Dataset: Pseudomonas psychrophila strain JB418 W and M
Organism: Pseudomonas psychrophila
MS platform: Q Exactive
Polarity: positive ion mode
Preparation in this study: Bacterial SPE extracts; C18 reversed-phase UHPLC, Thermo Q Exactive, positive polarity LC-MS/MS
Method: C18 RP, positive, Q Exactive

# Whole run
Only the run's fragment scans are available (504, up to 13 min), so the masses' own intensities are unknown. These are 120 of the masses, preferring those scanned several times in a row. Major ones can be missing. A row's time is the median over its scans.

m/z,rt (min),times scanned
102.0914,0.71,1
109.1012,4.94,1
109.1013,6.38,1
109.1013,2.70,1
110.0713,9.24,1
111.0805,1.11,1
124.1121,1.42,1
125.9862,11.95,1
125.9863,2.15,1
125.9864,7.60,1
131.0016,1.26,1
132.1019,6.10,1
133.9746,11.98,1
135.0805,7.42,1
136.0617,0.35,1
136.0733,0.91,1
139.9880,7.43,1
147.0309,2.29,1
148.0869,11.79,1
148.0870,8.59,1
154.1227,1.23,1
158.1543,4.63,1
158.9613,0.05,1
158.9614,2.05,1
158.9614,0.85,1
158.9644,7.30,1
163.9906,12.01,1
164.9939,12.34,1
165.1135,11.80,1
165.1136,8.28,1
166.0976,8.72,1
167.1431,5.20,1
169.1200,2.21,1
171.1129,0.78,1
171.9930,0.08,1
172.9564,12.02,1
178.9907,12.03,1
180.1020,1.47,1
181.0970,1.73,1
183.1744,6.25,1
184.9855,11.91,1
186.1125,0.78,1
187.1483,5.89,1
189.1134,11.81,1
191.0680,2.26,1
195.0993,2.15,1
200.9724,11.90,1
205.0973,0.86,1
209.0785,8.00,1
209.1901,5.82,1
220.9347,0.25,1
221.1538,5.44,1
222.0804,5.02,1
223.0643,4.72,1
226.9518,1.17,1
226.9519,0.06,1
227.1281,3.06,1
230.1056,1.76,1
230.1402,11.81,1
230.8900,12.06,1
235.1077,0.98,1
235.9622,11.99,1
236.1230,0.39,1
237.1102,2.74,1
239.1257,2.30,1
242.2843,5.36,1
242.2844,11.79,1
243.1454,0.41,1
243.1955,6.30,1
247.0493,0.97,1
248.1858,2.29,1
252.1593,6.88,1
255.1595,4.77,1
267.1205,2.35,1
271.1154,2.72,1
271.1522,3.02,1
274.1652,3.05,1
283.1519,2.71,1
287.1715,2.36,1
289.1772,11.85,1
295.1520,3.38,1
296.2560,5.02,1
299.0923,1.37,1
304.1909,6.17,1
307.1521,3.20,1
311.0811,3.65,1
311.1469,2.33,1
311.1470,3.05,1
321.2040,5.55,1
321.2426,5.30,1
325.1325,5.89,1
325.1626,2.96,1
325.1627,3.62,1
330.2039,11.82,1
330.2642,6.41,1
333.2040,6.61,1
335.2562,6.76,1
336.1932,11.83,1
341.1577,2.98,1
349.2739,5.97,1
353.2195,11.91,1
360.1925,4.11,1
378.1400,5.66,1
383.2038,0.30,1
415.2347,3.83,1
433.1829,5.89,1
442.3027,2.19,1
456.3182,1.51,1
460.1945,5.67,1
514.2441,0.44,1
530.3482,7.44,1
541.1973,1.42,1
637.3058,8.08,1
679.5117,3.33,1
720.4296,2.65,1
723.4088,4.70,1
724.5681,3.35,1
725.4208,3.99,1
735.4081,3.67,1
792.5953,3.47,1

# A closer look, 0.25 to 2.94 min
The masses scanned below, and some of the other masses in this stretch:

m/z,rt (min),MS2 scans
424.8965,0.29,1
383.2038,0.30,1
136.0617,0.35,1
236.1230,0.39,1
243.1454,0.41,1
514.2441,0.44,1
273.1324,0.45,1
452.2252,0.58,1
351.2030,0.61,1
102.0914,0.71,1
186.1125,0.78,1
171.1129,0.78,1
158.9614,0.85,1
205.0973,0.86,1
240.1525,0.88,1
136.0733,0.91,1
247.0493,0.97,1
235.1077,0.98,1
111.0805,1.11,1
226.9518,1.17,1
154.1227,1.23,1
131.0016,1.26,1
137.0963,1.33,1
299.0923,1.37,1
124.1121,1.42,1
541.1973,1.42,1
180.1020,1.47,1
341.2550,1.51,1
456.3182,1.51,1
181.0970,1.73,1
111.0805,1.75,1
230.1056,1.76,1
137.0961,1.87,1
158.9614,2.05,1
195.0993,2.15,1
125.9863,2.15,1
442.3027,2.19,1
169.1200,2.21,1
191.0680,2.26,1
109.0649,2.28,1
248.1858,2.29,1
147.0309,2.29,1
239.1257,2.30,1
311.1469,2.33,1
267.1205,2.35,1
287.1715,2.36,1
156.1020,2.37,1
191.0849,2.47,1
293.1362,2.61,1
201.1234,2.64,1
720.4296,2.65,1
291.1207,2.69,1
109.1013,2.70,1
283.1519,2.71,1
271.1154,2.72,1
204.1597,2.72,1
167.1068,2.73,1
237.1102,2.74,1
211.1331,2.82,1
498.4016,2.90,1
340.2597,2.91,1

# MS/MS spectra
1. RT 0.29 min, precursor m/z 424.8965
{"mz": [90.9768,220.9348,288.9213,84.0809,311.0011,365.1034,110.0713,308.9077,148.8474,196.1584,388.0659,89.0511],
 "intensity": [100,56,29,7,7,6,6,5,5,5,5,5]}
Low-mass fragments fit 110.0713 C5H8N3+, 84.0809 C5H10N+.

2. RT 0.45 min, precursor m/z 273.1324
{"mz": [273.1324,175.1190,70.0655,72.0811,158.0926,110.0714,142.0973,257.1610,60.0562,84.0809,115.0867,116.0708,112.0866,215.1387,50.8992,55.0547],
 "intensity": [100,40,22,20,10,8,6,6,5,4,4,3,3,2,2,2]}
Likely formula C12H18N4O2 ([M+Na]+, ion C12H18N4NaO2+). Another ion of the same compound would help confirm this. Estimated probability 0.83.
Fragment ions: 55.0547 = C4H7+ | 70.0655 = C4H8N+ | 72.0811 = C4H10N+ | 84.0809 = C5H10N+ | 110.0714 = C5H8N3+ | 112.0866 = C5H10N3+ | 115.0867 = C5H11N2O+ | 116.0708 = C5H10NO2+ | 142.0973 = C6H12N3O+ | 158.0926 = C6H12N3O2+ | 175.1190 = C6H15N4O2+ | 273.1324 = C12H18N4NaO2+ precursor

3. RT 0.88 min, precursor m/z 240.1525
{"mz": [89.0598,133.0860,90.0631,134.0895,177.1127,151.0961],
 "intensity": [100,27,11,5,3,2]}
[M+H]+ of C10H22O6, probably pentaethylene glycol, OCCOCCOCCOCCOCCO. Estimated probability 0.74. Likely class: Organooxygen compounds. What was isolated is the M+1 isotope of that ion.

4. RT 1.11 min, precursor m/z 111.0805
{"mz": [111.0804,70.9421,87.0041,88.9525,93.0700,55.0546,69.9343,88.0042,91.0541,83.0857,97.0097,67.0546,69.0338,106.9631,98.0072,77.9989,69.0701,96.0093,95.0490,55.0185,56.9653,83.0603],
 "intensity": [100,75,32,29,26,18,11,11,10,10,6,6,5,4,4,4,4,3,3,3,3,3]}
Ion formula C7H11O+; adduct and structure open.

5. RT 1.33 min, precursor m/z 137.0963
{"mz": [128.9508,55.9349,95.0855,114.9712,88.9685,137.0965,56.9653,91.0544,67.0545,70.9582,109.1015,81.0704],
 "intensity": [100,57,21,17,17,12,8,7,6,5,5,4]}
Best ion formula, uncertain: C9H13O+. Some main peaks are unassigned, so the spectrum may be mixed.

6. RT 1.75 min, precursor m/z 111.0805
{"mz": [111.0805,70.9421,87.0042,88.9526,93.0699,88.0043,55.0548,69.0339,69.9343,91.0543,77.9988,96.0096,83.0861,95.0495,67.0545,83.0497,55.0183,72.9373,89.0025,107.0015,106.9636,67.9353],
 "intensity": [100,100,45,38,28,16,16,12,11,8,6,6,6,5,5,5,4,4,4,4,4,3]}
Ion formula C7H11O+; adduct and structure open. Some main peaks are unassigned, so the spectrum may be mixed.

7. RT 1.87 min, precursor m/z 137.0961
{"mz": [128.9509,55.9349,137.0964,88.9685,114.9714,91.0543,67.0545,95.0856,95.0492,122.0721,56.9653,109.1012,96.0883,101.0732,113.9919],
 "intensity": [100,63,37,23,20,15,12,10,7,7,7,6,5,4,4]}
Best ion formula, uncertain: C9H13O+. Some main peaks are unassigned, so the spectrum may be mixed.

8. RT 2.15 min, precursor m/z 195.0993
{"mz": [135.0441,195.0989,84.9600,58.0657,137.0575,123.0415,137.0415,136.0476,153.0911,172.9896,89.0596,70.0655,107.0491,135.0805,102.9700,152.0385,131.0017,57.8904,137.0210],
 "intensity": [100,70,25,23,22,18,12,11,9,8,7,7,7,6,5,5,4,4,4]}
Low-mass fragments fit 153.0911 C9H13O2+, 89.0596 C4H9O2+, 70.0655 C4H8N+.

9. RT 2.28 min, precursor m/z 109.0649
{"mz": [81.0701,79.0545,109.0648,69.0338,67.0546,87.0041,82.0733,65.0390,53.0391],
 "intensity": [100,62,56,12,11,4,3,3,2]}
Ion formula C7H9O+; adduct and structure open. Estimated probability 1.00.
Fragment ions: 67.0546 = C5H7+ | 69.0338 = C4H5O+ | 79.0545 = C6H7+ | 81.0701 = C6H9+ | 109.0648 = C7H9O+ precursor

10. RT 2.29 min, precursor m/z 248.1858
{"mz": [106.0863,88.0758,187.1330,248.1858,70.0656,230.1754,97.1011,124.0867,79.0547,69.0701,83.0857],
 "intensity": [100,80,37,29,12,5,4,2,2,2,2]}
Level 3: related to the [M+H]+ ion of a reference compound, O=C(CCCCCCCCCO)N(CCO)CCO, with -C2H4 (-28.0313 Da). (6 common, 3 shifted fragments) Likely C12H25NO4, observed as [M+H]+. Reads as C2H4 fewer (chain two carbons shorter). The formula is firmer than the structure.
Fragment ions: 69.0701 = C5H9+ | 70.0656 = C4H8N+ | 79.0547 = C6H7+ | 83.0857 = C6H11+ | 88.0758 = C4H10NO+ | 97.1011 = C7H13+ | 106.0863 = C4H12NO2+ | 187.1330 = C10H19O3+ | 230.1754 = C12H24NO3+ | 248.1858 = C12H26NO4+ precursor

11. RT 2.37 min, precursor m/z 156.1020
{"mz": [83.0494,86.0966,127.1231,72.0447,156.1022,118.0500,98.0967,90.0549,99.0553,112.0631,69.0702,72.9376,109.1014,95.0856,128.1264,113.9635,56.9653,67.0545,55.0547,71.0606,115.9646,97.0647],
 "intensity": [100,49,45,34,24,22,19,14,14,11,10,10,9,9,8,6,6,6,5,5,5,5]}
Ion formula C8H14NO2+; adduct and structure open. Estimated probability 0.98.
Fragment ions: 55.0547 = C4H7+ | 67.0545 = C5H7+ | 69.0702 = C5H9+ | 72.0447 = C3H6NO+ | 83.0494 = C5H7O+ | 86.0966 = C5H12N+ | 90.0549 = C3H8NO2+ | 95.0856 = C7H11+ | 97.0647 = C6H9O+ | 98.0967 = C6H12N+ | 156.1022 = C8H14NO2+ precursor

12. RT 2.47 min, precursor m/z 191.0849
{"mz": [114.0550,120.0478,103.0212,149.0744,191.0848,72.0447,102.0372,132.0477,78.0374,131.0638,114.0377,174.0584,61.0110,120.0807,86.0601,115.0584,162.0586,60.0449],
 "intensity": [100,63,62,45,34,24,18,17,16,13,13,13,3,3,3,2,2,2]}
Likely formula C7H14N2O2S ([M+H]+, ion C7H15N2O2S+). Estimated probability 0.90. Likely class: Carboxylic acids and derivatives.
Candidates for C7H14N2O2S [M+H]+, with the chance of each: 0.38 S-[2-(3-aminopropanoylamino)ethyl] ethanethioate, CC(=O)SCCNC(=O)CCN | 0.04 CC(=O)NCCC(=O)SCCN (in silico) | 0.58 other
Fragment ions: 72.0447 = C3H6NO+ | 78.0374 = C2H8NS+ | 102.0372 = C4H8NS+ | 103.0212 = C4H7OS+ | 114.0377 = C5H8NS+ | 114.0550 = C5H8NO2+ | 120.0478 = C4H10NOS+ | 131.0638 = C5H11N2S+ | 132.0477 = C5H10NOS+ | 149.0744 = C5H13N2OS+ | 174.0584 = C7H12NO2S+ | 191.0848 = C7H15N2O2S+ precursor

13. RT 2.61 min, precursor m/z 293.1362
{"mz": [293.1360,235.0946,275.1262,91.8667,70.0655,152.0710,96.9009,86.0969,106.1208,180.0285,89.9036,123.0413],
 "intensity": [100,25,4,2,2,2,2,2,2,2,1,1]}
Best ion formula, uncertain: C14H22NaO5+. Estimated probability 0.70.
Fragment ions: 123.0413 = C5H8NaO2+ | 235.0946 = C11H16NaO4+ | 275.1262 = C14H20NaO4+ | 293.1360 = C14H22NaO5+ precursor

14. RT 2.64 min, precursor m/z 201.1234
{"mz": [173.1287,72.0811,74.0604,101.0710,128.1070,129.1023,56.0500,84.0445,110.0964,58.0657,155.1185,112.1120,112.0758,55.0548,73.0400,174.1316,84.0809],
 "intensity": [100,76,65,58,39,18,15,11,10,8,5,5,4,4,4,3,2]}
Ion formula C9H17N2O3+; adduct and structure open. Estimated probability 1.00.
Candidates for C9H16N2O3 [M+H]+, with the chance of each: 0.15 3-[(1R)-1-hydroxyethyl]-6-propan-2-ylpiperazine-2,5-dione, CC(C)C1NC(=O)C(C(C)O)NC1=O | 0.85 other
Fragment ions: 56.0500 = C3H6N+ | 58.0657 = C3H8N+ | 72.0811 = C4H10N+ | 74.0604 = C3H8NO+ | 84.0445 = C4H6NO+ | 101.0710 = C4H9N2O+ | 110.0964 = C7H12N+ | 112.0758 = C6H10NO+ | 112.1120 = C7H14N+ | 128.1070 = C7H14NO+ | 129.1023 = C6H13N2O+ | 155.1185 = C8H15N2O+ | 173.1287 = C8H17N2O2+

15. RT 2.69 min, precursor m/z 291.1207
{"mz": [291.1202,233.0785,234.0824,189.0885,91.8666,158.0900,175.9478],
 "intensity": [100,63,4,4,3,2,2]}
Ion formula C14H20NaO5+; adduct and structure open. Estimated probability 0.98.
Fragment ions: 189.0885 = C10H14NaO2+ | 233.0785 = C11H14NaO4+ | 291.1202 = C14H20NaO5+ precursor

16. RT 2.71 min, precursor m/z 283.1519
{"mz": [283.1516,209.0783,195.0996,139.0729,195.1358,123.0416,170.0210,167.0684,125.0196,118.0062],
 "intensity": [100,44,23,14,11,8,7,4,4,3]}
Best ion formula, uncertain: C13H24NaO5+. This scan alone may not settle the call. Estimated probability 0.86.
Fragment ions: 123.0416 = C5H8NaO2+ | 139.0729 = C6H12NaO2+ | 167.0684 = C7H12NaO3+ | 195.0996 = C9H16NaO3+ | 195.1358 = C10H20NaO2+ | 209.0783 = C9H14NaO4+ | 283.1516 = C13H24NaO5+ precursor

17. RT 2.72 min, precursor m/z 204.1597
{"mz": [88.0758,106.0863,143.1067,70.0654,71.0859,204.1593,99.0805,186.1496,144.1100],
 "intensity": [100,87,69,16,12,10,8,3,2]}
[M+H]+ of C10H21NO3; best candidate, uncertain: N,N-bis(2-hydroxyethyl)hexanamide, CCCCCC(=O)N(CCO)CCO. Estimated probability 0.51. Likely class: Fatty Acyls.
Candidates for C10H21NO3 [M+H]+, with the chance of each: 0.51 N,N-bis(2-hydroxyethyl)hexanamide, CCCCCC(=O)N(CCO)CCO | 0.49 other
Fragment ions: 70.0654 = C4H8N+ | 71.0859 = C5H11+ | 88.0758 = C4H10NO+ | 99.0805 = C6H11O+ | 106.0863 = C4H12NO2+ | 143.1067 = C8H15O2+ | 204.1593 = C10H22NO3+ precursor

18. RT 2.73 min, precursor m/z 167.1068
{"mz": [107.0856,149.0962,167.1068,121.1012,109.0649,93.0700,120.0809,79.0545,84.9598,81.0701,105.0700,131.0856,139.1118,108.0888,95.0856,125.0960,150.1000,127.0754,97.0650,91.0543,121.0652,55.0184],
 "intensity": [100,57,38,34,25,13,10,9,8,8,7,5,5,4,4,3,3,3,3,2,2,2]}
Level 4: C10H15O2+.
Fragment ions: 79.0545 = C6H7+ | 81.0701 = C6H9+ | 93.0700 = C7H9+ | 105.0700 = C8H9+ | 107.0856 = C8H11+ | 109.0649 = C7H9O+ | 121.1012 = C9H13+ | 131.0856 = C10H11+ | 139.1118 = C9H15O+ | 149.0962 = C10H13O+ | 167.1068 = C10H15O2+ precursor

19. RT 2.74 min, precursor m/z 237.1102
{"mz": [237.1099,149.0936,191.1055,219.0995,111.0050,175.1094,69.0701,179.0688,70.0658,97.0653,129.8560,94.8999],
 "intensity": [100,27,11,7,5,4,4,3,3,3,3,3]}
Mass differences fit H2O to 219.0995, CH2O2 to 191.1055. Low-mass fragments fit 97.0653 C6H9O+, 69.0701 C5H9+.

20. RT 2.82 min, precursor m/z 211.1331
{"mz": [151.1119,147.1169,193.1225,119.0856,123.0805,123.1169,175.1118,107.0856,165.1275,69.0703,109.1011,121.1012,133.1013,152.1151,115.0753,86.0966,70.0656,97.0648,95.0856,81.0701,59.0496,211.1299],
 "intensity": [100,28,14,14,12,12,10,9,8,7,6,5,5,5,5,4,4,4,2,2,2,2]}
Likely formula C12H18O3 ([M+H]+, ion C12H19O3+). Estimated probability 0.90.
Fragment ions: 69.0703 = C5H9+ | 107.0856 = C8H11+ | 109.1011 = C8H13+ | 115.0753 = C6H11O2+ | 119.0856 = C9H11+ | 121.1012 = C9H13+ | 123.0805 = C8H11O+ | 123.1169 = C9H15+ | 133.1013 = C10H13+ | 147.1169 = C11H15+ | 151.1119 = C10H15O+ | 165.1275 = C11H17O+ | 175.1118 = C12H15O+ | 193.1225 = C12H17O2+

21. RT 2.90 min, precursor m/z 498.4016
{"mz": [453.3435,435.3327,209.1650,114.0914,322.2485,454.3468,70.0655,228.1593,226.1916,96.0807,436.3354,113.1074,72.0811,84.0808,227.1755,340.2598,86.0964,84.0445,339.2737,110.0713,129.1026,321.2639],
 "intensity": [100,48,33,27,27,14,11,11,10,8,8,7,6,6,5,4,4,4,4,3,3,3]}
Ranked ion formulas (unconfirmed): C26H52N5O4+ 0.30. Mass differences fit C2H7N to 453.3435. Low-mass fragments fit 114.0914 C6H12NO+, 113.1074 C6H13N2+, 96.0807 C6H10N+, 84.0808 C5H10N+, 72.0811 C4H10N+, 70.0655 C4H8N+.

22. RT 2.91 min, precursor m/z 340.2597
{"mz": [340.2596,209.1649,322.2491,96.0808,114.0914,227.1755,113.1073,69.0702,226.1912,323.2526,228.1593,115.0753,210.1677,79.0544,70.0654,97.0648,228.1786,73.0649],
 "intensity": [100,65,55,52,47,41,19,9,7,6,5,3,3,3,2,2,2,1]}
[M+H]+ of C18H33N3O3; a weak lead is O=C1CCCCCNC(=O)CCCCCNC(=O)CCCCCN1 or something close to it. Estimated probability 0.52. Likely class: Lactams.
Candidates for C18H33N3O3 [M+H]+, with the chance of each: 0.45 O=C1CCCCCNC(=O)CCCCCNC(=O)CCCCCN1 | 0.55 other
Fragment ions: 69.0702 = C5H9+ | 96.0808 = C6H10N+ | 113.1073 = C6H13N2+ | 114.0914 = C6H12NO+ | 115.0753 = C6H11O2+ | 209.1649 = C12H21N2O+ | 226.1912 = C12H24N3O+ | 227.1755 = C12H23N2O2+ | 228.1593 = C12H22NO3+ | 322.2491 = C18H32N3O2+ | 340.2596 = C18H34N3O3+ precursor

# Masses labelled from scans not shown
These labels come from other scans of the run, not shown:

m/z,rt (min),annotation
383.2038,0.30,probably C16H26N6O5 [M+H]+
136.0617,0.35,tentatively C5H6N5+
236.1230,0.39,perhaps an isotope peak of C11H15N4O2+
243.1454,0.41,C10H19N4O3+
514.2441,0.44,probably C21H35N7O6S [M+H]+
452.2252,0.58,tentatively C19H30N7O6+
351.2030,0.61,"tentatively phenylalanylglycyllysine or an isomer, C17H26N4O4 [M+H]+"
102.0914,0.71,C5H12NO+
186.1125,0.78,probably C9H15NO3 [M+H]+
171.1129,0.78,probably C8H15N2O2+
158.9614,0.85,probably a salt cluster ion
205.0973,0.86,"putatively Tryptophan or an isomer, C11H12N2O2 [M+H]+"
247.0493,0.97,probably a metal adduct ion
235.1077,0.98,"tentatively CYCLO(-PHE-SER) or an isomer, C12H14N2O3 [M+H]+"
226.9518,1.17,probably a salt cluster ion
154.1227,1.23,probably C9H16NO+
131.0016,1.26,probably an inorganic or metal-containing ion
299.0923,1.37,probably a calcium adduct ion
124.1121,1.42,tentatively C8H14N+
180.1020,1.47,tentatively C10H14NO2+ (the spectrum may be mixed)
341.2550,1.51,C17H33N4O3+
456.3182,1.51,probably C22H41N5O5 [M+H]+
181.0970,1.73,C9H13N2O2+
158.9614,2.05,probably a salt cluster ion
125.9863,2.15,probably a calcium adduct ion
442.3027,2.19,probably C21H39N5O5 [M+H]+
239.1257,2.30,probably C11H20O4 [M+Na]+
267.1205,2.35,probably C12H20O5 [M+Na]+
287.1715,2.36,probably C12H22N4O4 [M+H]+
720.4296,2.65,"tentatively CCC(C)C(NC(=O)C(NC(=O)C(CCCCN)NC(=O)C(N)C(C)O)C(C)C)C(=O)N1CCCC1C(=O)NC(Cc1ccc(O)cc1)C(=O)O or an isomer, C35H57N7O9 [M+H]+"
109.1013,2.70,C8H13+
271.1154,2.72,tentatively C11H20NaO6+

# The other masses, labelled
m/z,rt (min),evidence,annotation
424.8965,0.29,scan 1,not assigned
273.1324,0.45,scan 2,probably C12H18N4O2 [M+Na]+
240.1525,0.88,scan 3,perhaps an isotope peak of C10H23O6+
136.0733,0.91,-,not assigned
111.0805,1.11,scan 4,probably C7H11O+
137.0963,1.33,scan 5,tentatively C9H13O+ (the spectrum may be mixed)
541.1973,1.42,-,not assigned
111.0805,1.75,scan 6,probably C7H11O+ (the spectrum may be mixed)
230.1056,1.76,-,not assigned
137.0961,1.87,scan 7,tentatively C9H13O+ (the spectrum may be mixed)
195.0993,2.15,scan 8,not assigned
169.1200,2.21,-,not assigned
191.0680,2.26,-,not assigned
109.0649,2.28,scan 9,C7H9O+
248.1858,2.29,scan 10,probably C12H25NO4 [M+H]+
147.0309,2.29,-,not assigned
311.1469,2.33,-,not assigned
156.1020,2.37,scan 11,C8H14NO2+
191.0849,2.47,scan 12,probably C7H14N2O2S [M+H]+
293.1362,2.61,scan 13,tentatively C14H22NaO5+
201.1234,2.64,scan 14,C9H17N2O3+
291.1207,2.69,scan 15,C14H20NaO5+
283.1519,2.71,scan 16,tentatively C13H24NaO5+
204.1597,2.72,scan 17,"tentatively N,N-bis(2-hydroxyethyl)hexanamide, C10H21NO3 [M+H]+, usually a lab contaminant"
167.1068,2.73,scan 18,C10H15O2+
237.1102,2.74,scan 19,not assigned
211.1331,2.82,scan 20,probably C12H18O3 [M+H]+
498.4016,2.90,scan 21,not assigned
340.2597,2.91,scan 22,"tentatively O=C1CCCCCNC(=O)CCCCCNC(=O)CCCCCN1 or an isomer, C18H33N3O3 [M+H]+, usually a lab contaminant"